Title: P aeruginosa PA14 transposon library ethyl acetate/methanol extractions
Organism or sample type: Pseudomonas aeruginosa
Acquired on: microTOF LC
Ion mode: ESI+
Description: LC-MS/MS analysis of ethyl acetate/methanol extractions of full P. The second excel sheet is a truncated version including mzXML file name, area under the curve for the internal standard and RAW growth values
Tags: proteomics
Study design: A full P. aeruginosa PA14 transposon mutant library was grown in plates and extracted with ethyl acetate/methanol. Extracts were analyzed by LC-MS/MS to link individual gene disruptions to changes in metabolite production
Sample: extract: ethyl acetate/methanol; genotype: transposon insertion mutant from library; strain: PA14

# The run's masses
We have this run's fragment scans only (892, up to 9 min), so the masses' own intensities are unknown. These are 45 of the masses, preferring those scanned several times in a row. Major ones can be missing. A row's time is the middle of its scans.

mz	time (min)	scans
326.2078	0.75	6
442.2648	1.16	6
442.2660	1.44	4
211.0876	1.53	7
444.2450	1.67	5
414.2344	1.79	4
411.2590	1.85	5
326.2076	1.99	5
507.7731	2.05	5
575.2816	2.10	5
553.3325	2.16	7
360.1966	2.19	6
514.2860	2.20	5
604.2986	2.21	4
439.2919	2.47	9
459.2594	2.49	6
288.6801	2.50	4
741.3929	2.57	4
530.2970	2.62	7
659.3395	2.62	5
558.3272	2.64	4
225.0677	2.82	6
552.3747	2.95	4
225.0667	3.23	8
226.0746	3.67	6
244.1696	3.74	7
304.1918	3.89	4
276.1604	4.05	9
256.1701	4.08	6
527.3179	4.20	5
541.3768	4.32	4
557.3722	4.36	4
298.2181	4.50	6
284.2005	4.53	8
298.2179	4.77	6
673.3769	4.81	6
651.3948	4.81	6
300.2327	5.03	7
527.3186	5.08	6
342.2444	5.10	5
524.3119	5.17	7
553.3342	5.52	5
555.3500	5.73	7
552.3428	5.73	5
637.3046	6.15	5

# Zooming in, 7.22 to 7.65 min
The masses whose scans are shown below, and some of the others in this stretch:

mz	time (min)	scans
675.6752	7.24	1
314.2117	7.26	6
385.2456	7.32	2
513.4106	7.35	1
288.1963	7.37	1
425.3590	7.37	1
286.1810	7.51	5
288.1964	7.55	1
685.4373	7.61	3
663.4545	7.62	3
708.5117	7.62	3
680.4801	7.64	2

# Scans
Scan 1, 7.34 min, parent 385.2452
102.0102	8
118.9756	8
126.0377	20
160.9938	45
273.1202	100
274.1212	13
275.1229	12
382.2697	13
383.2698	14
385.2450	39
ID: Tentative composition C19H37N4S2+. (p = 0.58).
Candidates for C19H36N4S2 [M+H]+, with the chance of each: 6-(dioctylamino)-1H-1,3,5-triazine-2,4-dithione, CCCCCCCCN(CCCCCCCC)c1nc(=S)[nH]c(=S)[nH]1, p=0.31; 6-[di(octan-3-yl)amino]-1H-1,3,5-triazine-2,4-dithione, CCCCCC(CC)N(c1nc(=S)[nH]c(=S)[nH]1)C(CC)CCCCC, p=0.08; 6-[bis(2-ethylhexyl)amino]-1H-1,3,5-triazine-2,4-dithione, CCCCC(CC)CN(CC(CC)CCCC)c1nc(=S)[nH]c(=S)[nH]1, p=0.07; 6-[bis(6-methylheptyl)amino]-1H-1,3,5-triazine-2,4-dithione, CC(C)CCCCCN(CCCCCC(C)C)c1nc(=S)[nH]c(=S)[nH]1, p=0.07; none of these, p=0.47
Peaks: 385.2450 = precursor; 273.1202 = C11H21N4S2+; 126.0377 = C6H8NS+

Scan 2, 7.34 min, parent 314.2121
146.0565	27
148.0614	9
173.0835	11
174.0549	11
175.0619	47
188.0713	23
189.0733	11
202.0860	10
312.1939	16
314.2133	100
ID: Likely formula C20H27NO2 ([M+H]+, ion C20H28NO2+).

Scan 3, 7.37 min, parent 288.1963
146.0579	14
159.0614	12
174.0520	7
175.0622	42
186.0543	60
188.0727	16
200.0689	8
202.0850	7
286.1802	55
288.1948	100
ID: Ion formula C18H26NO2+; adduct and structure open.

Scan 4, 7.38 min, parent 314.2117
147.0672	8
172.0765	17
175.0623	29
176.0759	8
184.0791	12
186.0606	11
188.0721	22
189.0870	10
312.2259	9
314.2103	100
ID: Likely formula C20H27NO2 ([M+H]+, ion C20H28NO2+).

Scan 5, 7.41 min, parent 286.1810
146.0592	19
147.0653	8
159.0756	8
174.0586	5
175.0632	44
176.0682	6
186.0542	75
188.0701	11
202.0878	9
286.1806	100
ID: Probably not a sample metabolite as such: calcium adduct ion, CaC15H29NNa+. (p = 0.79)

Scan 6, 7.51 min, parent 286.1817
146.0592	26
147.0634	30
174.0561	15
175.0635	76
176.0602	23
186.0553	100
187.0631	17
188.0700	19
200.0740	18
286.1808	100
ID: Probably not a sample metabolite as such: calcium adduct ion, CaC15H29NNa+. (p = 0.79)

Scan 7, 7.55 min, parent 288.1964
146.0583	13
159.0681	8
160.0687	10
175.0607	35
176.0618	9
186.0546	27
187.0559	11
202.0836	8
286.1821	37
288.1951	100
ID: Ion formula C18H26NO2+; adduct and structure open.

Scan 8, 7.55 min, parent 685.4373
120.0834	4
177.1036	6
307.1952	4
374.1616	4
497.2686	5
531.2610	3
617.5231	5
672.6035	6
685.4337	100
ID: Ion formula C42H63NaO4P+; adduct and structure open. This ion alone may not settle the call.

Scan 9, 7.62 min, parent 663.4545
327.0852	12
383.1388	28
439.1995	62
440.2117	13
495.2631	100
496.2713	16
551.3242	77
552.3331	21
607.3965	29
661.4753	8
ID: Likely Tris(2,4-di-tert-butylphenyl)phosphate, CC(C)(C)c1ccc(OP(=O)(Oc2ccc(C(C)(C)C)cc2C(C)(C)C)Oc2ccc(C(C)(C)C)cc2C(C)(C)C)c(C(C)(C)C)c1 (C42H63O4P, [M+H]+). (p = 0.81). Likely class: Organic phosphoric acids and derivatives.
Candidates for C42H63O4P [M+H]+, with the chance of each: Tris(2,4-di-tert-butylphenyl)phosphate, CC(C)(C)c1ccc(OP(=O)(Oc2ccc(C(C)(C)C)cc2C(C)(C)C)Oc2ccc(C(C)(C)C)cc2C(C)(C)C)c(C(C)(C)C)c1, p=0.81; none of these, p=0.19
Peaks: 607.3965 = C38H56O4P+ loss of C4H8; 551.3242 = C34H48O4P+; 495.2631 = C30H40O4P+; 439.1995 = C26H32O4P+; 383.1388 = C22H24O4P+

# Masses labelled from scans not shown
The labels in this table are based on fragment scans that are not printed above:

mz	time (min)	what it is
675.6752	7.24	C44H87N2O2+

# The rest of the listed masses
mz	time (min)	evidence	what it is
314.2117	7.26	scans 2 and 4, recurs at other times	probably C20H27NO2 [M+H]+ (perhaps background, or a peak's tail)
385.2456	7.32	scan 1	tentatively C19H37N4S2+
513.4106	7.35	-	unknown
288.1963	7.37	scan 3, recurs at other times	probably C18H26NO2+ (perhaps background, or a peak's tail)
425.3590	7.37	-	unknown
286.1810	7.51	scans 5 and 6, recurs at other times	probably a calcium adduct ion (perhaps background, or a peak's tail)
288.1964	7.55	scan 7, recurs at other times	probably C18H26NO2+ (perhaps background, or a peak's tail)
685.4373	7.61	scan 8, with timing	probably [M+Na]+ of the molecule that gives 663.4545 (likely Tris(2,4-di-tert-butylphenyl)phosphate), usually a lab contaminant
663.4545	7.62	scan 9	likely Tris(2,4-di-tert-butylphenyl)phosphate, C42H63O4P [M+H]+, usually a lab contaminant
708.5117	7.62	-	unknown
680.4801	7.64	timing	probably [M+NH4]+ of the molecule that gives 663.4545 (likely Tris(2,4-di-tert-butylphenyl)phosphate), usually a lab contaminant

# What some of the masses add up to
- At 7.62 min, 3 masses probably come from one molecule, likely Tris(2,4-di-tert-butylphenyl)phosphate (C42H63O4P), usually a lab contaminant: 663.4545 [M+H]+, 685.4373 [M+Na]+ and 680.4801 [M+NH4]+.